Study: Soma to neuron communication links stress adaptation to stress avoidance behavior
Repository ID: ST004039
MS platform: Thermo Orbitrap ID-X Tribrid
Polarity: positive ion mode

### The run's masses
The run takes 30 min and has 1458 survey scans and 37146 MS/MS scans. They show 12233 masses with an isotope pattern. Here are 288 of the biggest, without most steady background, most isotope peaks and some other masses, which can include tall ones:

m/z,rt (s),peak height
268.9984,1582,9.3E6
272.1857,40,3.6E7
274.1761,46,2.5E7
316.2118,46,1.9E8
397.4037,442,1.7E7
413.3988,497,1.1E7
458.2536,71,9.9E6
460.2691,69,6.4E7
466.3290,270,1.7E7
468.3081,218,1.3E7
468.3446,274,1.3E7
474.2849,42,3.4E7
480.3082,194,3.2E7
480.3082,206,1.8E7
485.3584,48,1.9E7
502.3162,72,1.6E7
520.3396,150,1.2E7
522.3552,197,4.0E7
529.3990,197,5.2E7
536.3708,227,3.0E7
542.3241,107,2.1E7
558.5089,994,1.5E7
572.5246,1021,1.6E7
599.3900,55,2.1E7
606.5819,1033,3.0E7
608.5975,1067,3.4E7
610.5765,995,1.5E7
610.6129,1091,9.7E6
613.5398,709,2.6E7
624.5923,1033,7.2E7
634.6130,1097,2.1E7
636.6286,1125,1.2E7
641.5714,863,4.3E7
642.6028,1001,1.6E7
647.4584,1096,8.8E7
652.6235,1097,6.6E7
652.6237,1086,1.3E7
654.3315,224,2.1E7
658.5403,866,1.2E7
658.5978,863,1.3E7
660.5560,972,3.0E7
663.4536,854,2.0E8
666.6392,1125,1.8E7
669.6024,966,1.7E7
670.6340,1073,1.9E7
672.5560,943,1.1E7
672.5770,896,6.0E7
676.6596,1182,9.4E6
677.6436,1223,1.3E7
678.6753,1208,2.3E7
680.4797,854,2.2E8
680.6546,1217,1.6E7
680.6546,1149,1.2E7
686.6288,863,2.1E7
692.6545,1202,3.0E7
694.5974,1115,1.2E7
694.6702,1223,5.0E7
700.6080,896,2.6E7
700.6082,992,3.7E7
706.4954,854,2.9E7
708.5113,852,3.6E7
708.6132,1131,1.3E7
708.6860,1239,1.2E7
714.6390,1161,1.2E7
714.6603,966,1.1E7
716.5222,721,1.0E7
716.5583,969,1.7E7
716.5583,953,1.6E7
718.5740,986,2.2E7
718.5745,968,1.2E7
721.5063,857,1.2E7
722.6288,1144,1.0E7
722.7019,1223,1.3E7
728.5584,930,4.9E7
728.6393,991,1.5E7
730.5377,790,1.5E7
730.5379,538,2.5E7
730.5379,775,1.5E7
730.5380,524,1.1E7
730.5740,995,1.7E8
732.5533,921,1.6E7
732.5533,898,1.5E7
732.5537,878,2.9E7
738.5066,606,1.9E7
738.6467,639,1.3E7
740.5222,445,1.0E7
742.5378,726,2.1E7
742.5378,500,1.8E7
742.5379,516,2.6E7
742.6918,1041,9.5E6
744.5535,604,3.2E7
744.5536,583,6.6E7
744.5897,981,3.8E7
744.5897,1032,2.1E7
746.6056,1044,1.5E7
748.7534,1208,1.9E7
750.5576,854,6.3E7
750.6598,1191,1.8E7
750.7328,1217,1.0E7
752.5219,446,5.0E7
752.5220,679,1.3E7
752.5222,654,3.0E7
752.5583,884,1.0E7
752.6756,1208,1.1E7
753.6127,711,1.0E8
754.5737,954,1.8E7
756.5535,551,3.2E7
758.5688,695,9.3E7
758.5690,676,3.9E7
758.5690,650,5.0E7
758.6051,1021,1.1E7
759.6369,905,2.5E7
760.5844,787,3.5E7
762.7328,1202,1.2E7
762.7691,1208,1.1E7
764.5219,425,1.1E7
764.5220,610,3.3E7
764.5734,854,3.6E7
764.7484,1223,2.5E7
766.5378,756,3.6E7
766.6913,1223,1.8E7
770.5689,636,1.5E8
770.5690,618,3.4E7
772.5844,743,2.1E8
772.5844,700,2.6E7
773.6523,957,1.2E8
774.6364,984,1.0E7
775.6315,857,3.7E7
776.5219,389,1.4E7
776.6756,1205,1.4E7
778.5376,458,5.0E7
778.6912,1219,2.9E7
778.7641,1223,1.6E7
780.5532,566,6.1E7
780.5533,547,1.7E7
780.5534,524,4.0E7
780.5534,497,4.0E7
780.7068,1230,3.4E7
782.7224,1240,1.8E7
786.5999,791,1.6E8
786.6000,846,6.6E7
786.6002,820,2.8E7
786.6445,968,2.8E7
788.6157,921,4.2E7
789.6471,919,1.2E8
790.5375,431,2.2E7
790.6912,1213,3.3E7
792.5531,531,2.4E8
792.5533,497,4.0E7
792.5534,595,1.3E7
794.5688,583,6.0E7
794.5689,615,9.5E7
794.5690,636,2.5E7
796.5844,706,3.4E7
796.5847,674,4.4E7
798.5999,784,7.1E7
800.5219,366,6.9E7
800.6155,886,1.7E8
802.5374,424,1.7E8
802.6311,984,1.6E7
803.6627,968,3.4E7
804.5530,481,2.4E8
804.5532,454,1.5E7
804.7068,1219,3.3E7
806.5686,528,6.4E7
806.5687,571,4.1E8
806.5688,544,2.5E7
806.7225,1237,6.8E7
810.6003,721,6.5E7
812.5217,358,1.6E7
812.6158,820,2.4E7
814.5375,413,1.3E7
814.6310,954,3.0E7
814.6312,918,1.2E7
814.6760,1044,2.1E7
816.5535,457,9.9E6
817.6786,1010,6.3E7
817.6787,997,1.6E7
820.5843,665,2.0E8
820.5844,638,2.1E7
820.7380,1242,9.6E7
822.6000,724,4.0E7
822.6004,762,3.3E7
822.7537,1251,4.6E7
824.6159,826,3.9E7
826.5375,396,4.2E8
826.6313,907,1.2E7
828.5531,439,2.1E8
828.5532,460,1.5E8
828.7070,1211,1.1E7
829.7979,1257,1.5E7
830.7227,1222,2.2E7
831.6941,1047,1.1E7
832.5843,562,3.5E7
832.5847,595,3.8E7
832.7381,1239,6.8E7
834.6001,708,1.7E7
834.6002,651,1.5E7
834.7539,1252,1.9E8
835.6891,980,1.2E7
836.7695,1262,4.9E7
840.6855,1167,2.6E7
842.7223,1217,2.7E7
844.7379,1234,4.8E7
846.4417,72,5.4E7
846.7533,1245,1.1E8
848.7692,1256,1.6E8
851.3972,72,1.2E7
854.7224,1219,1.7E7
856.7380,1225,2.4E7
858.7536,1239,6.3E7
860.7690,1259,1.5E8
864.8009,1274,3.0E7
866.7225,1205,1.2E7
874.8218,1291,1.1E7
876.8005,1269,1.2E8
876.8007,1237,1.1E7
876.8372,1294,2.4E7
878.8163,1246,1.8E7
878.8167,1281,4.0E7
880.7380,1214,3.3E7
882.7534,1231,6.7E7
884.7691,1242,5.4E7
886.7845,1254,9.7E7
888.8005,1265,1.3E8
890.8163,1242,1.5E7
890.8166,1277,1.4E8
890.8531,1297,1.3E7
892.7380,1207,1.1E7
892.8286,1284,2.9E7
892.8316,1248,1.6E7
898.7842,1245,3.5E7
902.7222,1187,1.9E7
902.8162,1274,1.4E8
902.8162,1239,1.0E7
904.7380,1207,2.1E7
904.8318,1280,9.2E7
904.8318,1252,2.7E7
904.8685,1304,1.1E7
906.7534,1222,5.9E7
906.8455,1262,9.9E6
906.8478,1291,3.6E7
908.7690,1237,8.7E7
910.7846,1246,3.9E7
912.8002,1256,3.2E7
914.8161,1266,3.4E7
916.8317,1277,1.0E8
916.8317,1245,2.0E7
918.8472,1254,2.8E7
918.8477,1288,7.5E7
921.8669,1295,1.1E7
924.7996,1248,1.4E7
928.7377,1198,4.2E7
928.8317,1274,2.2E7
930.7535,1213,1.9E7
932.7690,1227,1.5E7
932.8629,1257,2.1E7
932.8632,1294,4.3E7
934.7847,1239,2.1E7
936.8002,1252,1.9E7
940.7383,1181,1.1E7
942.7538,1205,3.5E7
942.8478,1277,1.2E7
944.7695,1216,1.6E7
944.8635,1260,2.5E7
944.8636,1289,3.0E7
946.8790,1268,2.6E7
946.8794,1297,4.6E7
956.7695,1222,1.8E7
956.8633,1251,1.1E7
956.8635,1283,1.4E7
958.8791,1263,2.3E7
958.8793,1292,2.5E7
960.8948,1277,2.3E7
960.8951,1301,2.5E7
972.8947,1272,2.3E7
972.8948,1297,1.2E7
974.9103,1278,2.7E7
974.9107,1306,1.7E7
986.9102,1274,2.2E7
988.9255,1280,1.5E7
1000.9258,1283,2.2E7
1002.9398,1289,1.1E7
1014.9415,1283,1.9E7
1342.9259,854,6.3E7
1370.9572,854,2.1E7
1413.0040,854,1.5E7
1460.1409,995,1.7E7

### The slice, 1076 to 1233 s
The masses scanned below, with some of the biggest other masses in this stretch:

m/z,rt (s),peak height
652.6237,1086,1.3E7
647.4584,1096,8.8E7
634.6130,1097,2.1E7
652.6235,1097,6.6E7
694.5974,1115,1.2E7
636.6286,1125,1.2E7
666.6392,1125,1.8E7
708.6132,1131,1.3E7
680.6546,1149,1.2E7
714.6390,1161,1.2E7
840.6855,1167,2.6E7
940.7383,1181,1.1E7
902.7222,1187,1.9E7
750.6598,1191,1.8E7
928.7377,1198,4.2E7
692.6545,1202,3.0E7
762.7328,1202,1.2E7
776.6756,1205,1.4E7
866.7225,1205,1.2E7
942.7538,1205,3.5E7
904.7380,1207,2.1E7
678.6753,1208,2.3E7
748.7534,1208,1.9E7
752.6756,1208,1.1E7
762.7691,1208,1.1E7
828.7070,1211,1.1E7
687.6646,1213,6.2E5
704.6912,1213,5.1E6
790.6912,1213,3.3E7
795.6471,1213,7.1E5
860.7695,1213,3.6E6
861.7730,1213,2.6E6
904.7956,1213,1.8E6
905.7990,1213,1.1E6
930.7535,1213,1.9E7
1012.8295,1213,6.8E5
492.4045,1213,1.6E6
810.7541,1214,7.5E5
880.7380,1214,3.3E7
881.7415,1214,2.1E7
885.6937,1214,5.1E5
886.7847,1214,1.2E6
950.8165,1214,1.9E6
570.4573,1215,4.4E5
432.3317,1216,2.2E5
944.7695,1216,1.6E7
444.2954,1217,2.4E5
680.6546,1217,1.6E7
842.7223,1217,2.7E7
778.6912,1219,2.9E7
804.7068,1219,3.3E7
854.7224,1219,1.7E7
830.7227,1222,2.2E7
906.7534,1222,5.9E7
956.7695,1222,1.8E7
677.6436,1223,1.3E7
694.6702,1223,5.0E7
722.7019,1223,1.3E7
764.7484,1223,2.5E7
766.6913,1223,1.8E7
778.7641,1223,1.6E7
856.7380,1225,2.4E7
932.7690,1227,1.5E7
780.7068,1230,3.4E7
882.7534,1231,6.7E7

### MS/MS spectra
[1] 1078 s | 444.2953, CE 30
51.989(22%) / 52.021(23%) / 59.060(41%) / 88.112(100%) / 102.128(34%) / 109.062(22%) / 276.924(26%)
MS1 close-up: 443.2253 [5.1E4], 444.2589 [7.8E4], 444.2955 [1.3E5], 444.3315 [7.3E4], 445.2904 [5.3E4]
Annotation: Fragments with one fitting formula: 102.128 C6H16N+, 88.112 C5H14N+, 59.060 C2H7N2+. The spectrum may be mixed.

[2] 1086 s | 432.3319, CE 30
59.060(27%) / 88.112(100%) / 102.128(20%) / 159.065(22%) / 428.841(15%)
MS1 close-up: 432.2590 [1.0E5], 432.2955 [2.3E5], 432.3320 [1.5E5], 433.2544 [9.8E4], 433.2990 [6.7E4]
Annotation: Ion formula C23H46NO6+; adduct and structure open. A better scan would help confirm this. Confidence 0.96. The spectrum may be mixed.
Annotated peaks: 159.065 C7H11O4+

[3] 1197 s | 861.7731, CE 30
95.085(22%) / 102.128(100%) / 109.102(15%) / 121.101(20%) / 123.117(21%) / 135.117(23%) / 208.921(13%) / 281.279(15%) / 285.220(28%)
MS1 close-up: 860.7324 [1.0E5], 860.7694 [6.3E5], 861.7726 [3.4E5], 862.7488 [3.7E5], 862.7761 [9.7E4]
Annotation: Ion formula probably C54H102NO6+. The selected precursor is its M+1 isotope peak. Confidence 0.81.

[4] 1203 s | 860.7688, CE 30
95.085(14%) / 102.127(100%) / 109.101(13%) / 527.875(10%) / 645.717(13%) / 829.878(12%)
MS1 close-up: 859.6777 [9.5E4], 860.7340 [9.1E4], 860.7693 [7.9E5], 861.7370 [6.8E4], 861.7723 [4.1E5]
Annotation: Ion formula probably C54H102NO6+. Confidence 0.83. Likely class: Glycerolipids.
Annotated peaks: 95.085 C7H11+; 109.101 C8H13+

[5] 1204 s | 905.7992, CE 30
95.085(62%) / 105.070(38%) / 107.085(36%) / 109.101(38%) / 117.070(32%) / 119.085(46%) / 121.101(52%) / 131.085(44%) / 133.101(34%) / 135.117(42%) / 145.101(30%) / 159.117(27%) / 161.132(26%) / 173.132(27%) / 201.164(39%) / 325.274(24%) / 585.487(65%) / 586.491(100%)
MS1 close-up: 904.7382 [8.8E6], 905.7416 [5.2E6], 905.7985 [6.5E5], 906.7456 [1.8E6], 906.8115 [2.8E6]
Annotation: Ion formula C56H106NO7+; adduct and structure open. Confidence 0.94. Likely class: Glycerolipids. The selected precursor is its M+1 isotope peak. The spectrum may be mixed.

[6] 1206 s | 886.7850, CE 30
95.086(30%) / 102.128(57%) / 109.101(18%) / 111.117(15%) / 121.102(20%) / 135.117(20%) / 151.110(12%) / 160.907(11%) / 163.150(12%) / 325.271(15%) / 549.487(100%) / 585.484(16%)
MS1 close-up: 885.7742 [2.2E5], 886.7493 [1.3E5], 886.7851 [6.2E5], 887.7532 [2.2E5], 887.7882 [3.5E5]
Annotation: Ion formula probably C56H104NO6+. Confidence 0.62.
Annotated peaks: 95.086 C7H11+; 109.101 C8H13+; 111.117 C8H15+; 121.102 C9H13+; 135.117 C10H15+; 549.487 C35H65O4+

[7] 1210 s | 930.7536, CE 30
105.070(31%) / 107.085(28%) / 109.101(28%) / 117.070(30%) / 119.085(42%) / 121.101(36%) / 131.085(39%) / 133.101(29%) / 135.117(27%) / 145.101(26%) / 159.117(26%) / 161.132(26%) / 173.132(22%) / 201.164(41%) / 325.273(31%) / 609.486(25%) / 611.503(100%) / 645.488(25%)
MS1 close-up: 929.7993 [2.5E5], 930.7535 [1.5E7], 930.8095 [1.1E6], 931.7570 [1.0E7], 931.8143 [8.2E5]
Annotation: [M+NH4]+ of TG 57:10, C60H96O6 (rule-based lipid annotation). Sum composition; the individual chains are not resolved.
Annotated peaks: 105.070 C8H9+; 107.085 C8H11+; 109.101 C8H13+; 117.070 C9H9+; 119.085 C9H11+; 121.101 C9H13+; 131.085 C10H11+; 133.101 C10H13+; 135.117 C10H15+; 145.101 C11H13+; 159.117 C12H15+; 161.132 C12H17+; 173.132 C13H17+; 201.164 C15H21+; 325.273 C20H37O3+; 609.486 C40H65O4+; 611.503 C40H67O4+; 645.488 C43H65O4+

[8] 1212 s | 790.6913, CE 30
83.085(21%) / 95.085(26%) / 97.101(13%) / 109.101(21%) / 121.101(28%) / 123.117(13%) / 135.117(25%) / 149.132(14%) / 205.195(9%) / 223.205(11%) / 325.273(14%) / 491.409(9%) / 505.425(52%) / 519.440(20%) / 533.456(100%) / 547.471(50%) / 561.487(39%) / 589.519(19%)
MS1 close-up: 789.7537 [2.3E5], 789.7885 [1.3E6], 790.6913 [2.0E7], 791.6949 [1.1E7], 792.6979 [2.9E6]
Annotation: Level 3: TG 46:3 | C49H88O6 | [M+NH4]+. Sum composition; the individual chains are not resolved.
Annotated peaks: 83.085 C6H11+; 95.085 C7H11+; 97.101 C7H13+; 109.101 C8H13+; 121.101 C9H13+; 123.117 C9H15+; 135.117 C10H15+; 149.132 C11H17+; 205.195 C15H25+; 223.205 C15H27O+; 325.273 C20H37O3+; 491.409 C31H55O4+; 505.425 C32H57O4+; 519.440 C33H59O4+; 533.456 C34H61O4+; 547.471 C35H63O4+; 561.487 C36H65O4+; 589.519 C38H69O4+

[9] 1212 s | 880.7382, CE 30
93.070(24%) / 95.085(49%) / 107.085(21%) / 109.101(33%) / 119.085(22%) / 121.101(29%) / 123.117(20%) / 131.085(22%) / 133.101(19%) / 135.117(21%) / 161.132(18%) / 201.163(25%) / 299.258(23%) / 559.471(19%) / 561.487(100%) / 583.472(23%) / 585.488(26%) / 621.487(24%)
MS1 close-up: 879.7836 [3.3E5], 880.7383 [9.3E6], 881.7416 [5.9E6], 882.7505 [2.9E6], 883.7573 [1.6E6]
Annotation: triacylglycerol; TG 53:7; C56H94O6; [M+NH4]+. Sum composition; the individual chains are not resolved.
Annotated peaks: 93.070 C7H9+; 95.085 C7H11+; 107.085 C8H11+; 109.101 C8H13+; 119.085 C9H11+; 121.101 C9H13+; 123.117 C9H15+; 131.085 C10H11+; 133.101 C10H13+; 135.117 C10H15+; 161.132 C12H17+; 201.163 C15H21+; 299.258 C18H35O3+; 559.471 C36H63O4+; 561.487 C36H65O4+; 583.472 C38H63O4+; 585.488 C38H65O4+; 621.487 C41H65O4+

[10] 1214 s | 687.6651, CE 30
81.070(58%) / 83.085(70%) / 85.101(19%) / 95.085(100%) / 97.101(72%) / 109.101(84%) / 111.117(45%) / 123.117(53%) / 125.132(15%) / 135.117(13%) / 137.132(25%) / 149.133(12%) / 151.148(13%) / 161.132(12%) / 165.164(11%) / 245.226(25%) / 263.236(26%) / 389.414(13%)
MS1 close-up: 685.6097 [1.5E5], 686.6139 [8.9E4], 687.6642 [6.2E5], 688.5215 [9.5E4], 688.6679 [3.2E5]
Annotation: Likely formula C46H86O3 ([M+H]+, ion C46H87O3+). Confidence 0.75.
Annotated peaks: 81.070 C6H9+; 83.085 C6H11+; 85.101 C6H13+; 95.085 C7H11+; 97.101 C7H13+; 109.101 C8H13+; 111.117 C8H15+; 123.117 C9H15+; 125.132 C9H17+; 135.117 C10H15+; 137.132 C10H17+; 149.133 C11H17+; 151.148 C11H19+; 161.132 C12H17+; 165.164 C12H21+; 245.226 C18H29+; 263.236 C18H31O+; 389.414 C28H53+

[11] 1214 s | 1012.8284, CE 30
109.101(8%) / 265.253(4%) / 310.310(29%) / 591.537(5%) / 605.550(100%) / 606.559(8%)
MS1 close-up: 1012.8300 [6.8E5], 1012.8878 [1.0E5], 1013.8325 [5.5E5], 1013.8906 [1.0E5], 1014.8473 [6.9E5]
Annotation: Likely formula C59H114NO9P ([M+H]+, ion C59H115NO9P+). Confidence 0.95. Likely class: Glycerophospholipids.
Structure candidates for C59H114NO9P [M+H]+, most likely first: CCCCCCCCC=CCCCCCCCC(=O)OC(COC(=O)CCCCCCCCCCCCCCCCC)COP(=O)(O)OCCNC(=O)CCCCCCCCCCCCCCCCC (0.45); CCCCCCCCC=CCCCCCCCCCCCCCCCC(=O)OC(COC(=O)CCCCCCCCC)COP(=O)(O)OCCNC(=O)CCCCCCCCCCCCCCCCC (0.03); other (0.52)
Annotated peaks: 109.101 C8H13+; 310.310 C20H40NO+; 605.550 C39H73O4+

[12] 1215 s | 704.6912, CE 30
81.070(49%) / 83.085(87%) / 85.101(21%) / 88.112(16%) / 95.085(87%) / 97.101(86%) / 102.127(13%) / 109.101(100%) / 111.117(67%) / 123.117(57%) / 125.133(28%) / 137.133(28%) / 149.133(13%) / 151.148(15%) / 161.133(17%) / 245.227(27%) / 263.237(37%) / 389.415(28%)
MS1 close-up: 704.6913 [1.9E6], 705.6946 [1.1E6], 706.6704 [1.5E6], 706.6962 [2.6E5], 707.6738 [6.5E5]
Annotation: Comes out with scan 10, and together they fit one molecule, C46H86O3, as [M+H]+ there and [M+NH4]+ here. That would make the ion C46H90NO3+.
Annotated peaks: 81.070 C6H9+; 83.085 C6H11+; 85.101 C6H13+; 95.085 C7H11+; 97.101 C7H13+; 109.101 C8H13+; 111.117 C8H15+; 123.117 C9H15+; 125.133 C9H17+; 137.133 C10H17+; 151.148 C11H19+; 161.133 C12H17+; 263.237 C18H31O+

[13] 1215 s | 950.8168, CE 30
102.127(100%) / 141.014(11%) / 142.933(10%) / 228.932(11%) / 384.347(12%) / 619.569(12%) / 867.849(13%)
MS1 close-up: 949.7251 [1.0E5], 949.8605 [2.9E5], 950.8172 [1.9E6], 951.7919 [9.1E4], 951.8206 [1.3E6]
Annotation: Ion formula probably C61H108NO6+. Confidence 0.71.
Annotated peaks: 102.127 C6H16N+; 384.347 C23H46NO3+; 619.569 C43H73NO+•

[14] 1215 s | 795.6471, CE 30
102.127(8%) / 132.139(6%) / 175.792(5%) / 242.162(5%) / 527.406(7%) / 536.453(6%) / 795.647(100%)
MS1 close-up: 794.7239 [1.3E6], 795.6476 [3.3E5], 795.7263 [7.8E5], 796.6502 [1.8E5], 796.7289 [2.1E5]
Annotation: Comes out with scan 8, and the two masses fit one molecule, C49H88O6, as [M+NH4]+ there and [M+Na]+ here. That would make the ion C49H88NaO6+.

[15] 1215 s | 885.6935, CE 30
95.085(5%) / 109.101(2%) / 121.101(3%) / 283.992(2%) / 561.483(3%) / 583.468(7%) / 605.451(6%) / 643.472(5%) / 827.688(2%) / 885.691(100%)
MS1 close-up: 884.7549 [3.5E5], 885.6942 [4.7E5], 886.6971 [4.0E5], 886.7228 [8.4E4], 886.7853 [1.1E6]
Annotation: Appears at about the same time as scan 9, and the two masses fit one molecule, C56H94O6, as [M+NH4]+ there and [M+Na]+ here. So this ion is probably C56H94NaO6+.
Annotated peaks: 95.085 C7H11+; 109.101 C8H13+; 121.101 C9H13+; 561.483 C34H66NaO4+; 583.468 C36H64NaO4+; 605.451 C38H62NaO4+; 885.691 precursor

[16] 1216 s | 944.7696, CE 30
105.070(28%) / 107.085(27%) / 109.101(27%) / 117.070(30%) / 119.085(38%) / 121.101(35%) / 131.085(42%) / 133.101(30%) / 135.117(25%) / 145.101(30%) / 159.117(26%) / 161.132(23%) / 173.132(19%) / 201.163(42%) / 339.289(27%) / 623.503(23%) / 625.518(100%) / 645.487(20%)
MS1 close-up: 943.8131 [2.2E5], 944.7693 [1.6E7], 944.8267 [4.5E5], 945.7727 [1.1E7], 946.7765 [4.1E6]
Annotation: triacylglycerol; TG 58:10; C61H98O6; [M+NH4]+.
Annotated peaks: 105.070 C8H9+; 107.085 C8H11+; 109.101 C8H13+; 117.070 C9H9+; 119.085 C9H11+; 121.101 C9H13+; 131.085 C10H11+; 133.101 C10H13+; 135.117 C10H15+; 145.101 C11H13+; 159.117 C12H15+; 161.132 C12H17+; 173.132 C13H17+; 201.163 C15H21+; 339.289 C21H39O3+; 623.503 C41H67O4+; 625.518 C41H69O4+; 645.487 C43H65O4+

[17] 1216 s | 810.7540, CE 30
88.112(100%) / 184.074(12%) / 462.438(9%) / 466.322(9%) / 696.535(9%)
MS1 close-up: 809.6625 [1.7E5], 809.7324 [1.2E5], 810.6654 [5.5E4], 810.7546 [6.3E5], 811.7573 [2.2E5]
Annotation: Ion formula C50H100NO6+; adduct and structure open. Confidence 0.94.
Annotated peaks: 88.112 C5H14N+

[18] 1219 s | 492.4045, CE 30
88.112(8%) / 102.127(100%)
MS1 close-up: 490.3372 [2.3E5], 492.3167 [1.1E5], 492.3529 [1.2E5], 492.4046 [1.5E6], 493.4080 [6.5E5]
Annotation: Ion formula probably C30H54NO4+. Confidence 0.65.
Annotated peaks: 88.112 C5H14N+; 102.127 C6H16N+

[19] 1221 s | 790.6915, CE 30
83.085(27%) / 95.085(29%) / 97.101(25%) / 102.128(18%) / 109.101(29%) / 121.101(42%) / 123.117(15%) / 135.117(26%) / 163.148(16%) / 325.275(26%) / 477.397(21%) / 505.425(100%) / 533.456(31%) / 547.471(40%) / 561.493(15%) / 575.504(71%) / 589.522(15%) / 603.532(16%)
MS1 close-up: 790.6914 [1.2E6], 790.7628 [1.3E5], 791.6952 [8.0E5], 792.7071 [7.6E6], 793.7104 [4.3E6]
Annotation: Ion formula C49H92NO6+; adduct and structure open. Confidence 1.00. Likely class: Glycerolipids.
Annotated peaks: 83.085 C6H11+; 95.085 C7H11+; 97.101 C7H13+; 109.101 C8H13+; 121.101 C9H13+; 123.117 C9H15+; 135.117 C10H15+; 163.148 C12H19+; 325.275 C23H35N+•; 505.425 C32H57O4+; 533.456 C34H61O4+; 547.471 C35H63O4+; 575.504 C37H67O4+; 603.532 C39H71O4+ (loss of C10H21NO2)

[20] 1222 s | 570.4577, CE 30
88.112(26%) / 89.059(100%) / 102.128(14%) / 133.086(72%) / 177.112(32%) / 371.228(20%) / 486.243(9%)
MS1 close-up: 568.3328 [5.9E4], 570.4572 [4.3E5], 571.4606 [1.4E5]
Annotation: Ion formula C29H64NO9+; adduct and structure open. Confidence 0.97. Likely class: Organooxygen compounds.
Annotated peaks: 89.059 C4H9O2+; 133.086 C6H13O3+; 177.112 C8H17O4+

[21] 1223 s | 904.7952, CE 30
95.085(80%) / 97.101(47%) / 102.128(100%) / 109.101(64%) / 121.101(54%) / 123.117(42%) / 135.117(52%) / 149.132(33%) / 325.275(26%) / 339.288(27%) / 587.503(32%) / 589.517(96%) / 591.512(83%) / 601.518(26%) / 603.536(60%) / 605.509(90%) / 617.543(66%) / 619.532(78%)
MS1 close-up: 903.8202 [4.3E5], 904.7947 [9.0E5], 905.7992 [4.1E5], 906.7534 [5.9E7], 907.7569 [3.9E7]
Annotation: Ion formula C56H106NO7+; adduct and structure open. Confidence 0.99. Likely class: Glycerolipids.
Annotated peaks: 95.085 C7H11+; 97.101 C7H13+; 109.101 C8H13+; 121.101 C9H13+; 123.117 C9H15+; 135.117 C10H15+; 149.132 C11H17+; 339.288 C21H39O3+; 587.503 C38H67O4+; 589.517 C38H69O4+; 601.518 C39H69O4+

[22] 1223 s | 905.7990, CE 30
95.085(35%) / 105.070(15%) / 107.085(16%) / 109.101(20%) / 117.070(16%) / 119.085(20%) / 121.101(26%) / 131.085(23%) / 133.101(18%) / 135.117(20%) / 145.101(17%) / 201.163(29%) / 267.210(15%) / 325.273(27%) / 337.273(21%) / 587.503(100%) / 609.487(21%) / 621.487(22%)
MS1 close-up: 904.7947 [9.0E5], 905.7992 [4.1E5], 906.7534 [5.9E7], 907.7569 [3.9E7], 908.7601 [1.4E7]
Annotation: Ion formula probably C56H106NO7+.

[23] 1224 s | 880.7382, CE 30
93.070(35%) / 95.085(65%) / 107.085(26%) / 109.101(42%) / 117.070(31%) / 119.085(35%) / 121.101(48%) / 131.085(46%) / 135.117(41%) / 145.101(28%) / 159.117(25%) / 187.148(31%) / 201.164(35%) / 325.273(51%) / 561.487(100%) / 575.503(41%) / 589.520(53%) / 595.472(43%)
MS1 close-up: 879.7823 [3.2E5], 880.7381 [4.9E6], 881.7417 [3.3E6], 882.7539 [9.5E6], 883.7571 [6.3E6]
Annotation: Ion formula C56H98NO6+; adduct and structure open. Confidence 0.99. Likely class: Glycerolipids.
Annotated peaks: 93.070 C7H9+; 95.085 C7H11+; 107.085 C8H11+; 109.101 C8H13+; 117.070 C9H9+; 119.085 C9H11+; 121.101 C9H13+; 131.085 C10H11+; 135.117 C10H15+; 145.101 C11H13+; 159.117 C12H15+; 187.148 C14H19+; 201.164 C15H21+; 325.273 C20H37O3+; 561.487 C36H65O4+; 575.503 C37H67O4+; 589.520 C41H67NO+•; 595.472 C39H63O4+

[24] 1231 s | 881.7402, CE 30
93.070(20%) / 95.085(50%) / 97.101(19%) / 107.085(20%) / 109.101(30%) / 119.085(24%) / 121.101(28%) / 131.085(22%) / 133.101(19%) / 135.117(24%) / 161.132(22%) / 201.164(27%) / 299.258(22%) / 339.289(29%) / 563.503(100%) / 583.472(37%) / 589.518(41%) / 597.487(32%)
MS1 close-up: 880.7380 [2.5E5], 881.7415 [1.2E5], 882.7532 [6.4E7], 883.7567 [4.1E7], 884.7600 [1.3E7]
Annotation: Ion formula probably C56H98NO6+.

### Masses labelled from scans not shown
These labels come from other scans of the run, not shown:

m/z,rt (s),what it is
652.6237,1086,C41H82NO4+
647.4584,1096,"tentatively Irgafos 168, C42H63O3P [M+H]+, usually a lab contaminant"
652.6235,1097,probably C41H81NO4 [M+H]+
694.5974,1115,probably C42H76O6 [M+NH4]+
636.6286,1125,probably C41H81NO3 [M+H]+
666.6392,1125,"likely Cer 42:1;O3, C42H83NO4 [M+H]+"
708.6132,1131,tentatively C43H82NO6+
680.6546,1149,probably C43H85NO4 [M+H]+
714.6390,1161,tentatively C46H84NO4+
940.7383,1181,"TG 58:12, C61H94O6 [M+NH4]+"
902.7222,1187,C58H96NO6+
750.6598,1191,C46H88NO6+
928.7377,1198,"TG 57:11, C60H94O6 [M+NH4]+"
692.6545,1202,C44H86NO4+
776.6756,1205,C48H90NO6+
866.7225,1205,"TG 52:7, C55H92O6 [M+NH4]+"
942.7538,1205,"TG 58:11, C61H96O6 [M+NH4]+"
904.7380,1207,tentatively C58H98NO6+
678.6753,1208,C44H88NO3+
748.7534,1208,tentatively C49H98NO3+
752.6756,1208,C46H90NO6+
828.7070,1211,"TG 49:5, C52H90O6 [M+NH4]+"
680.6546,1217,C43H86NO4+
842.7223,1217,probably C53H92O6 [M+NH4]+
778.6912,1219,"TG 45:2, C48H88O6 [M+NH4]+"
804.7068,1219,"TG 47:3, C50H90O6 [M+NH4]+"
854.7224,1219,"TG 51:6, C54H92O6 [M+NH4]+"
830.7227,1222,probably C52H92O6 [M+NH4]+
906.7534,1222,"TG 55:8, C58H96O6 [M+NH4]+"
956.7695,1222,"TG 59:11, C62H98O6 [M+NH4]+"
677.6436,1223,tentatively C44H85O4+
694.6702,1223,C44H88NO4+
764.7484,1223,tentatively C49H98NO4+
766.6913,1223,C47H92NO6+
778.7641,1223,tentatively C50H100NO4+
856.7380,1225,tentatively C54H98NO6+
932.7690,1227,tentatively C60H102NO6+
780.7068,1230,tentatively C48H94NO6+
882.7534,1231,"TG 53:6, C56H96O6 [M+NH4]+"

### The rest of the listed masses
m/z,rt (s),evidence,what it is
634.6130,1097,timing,probably [M+H-H2O]+ of the molecule that gives 652.6235 (C41H81NO4)
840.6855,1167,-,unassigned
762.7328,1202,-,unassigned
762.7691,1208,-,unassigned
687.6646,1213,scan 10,probably C46H86O3 [M+H]+
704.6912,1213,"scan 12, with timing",probably [M+NH4]+ of the molecule that gives 687.6646 (C46H86O3)
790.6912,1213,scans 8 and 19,"TG 46:3, C49H88O6 [M+NH4]+"
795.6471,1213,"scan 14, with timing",probably [M+Na]+ of the molecule that gives 790.6912 (TG 46:3)
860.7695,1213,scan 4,tentatively C54H102NO6+
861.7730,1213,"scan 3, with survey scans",probably an isotope peak of 860.7695
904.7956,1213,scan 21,C56H106NO7+
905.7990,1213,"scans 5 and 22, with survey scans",probably an isotope peak of 904.7956
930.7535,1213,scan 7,"TG 57:10, C60H96O6 [M+NH4]+"
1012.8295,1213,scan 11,probably C59H114NO9P [M+H]+
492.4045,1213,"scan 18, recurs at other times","tentatively C30H54NO4+ (perhaps background, or a peak's tail)"
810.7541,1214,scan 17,C50H100NO6+
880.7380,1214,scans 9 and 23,"TG 53:7, C56H94O6 [M+NH4]+"
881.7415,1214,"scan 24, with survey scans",probably an isotope peak of 880.7380
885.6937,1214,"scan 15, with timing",probably [M+Na]+ of the molecule that gives 880.7380 (TG 53:7)
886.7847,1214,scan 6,tentatively C56H104NO6+
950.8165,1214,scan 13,tentatively C61H108NO6+
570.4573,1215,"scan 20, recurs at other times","C29H64NO9+ (perhaps background, or a peak's tail)"
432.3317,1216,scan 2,probably C23H46NO6+ (the spectrum may be mixed)
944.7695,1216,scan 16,"TG 58:10, C61H98O6 [M+NH4]+"
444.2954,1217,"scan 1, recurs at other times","unassigned (perhaps background, or a peak's tail)"
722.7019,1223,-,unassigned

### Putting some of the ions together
- At 1097 s, 2 masses probably come from one molecule, C41H81NO4: 652.6235 [M+H]+ and 634.6130 [M+H-H2O]+.
- At 1213 s, 2 masses probably come from one molecule, TG 46:3 (C49H88O6): 790.6912 [M+NH4]+ and 795.6471 [M+Na]+.
- At 1213 s, 2 masses probably come from one molecule, C46H86O3: 687.6646 [M+H]+ and 704.6912 [M+NH4]+.
- At 1214 s, 2 masses probably come from one molecule, TG 53:7 (C56H94O6): 880.7380 [M+NH4]+ and 885.6937 [M+Na]+.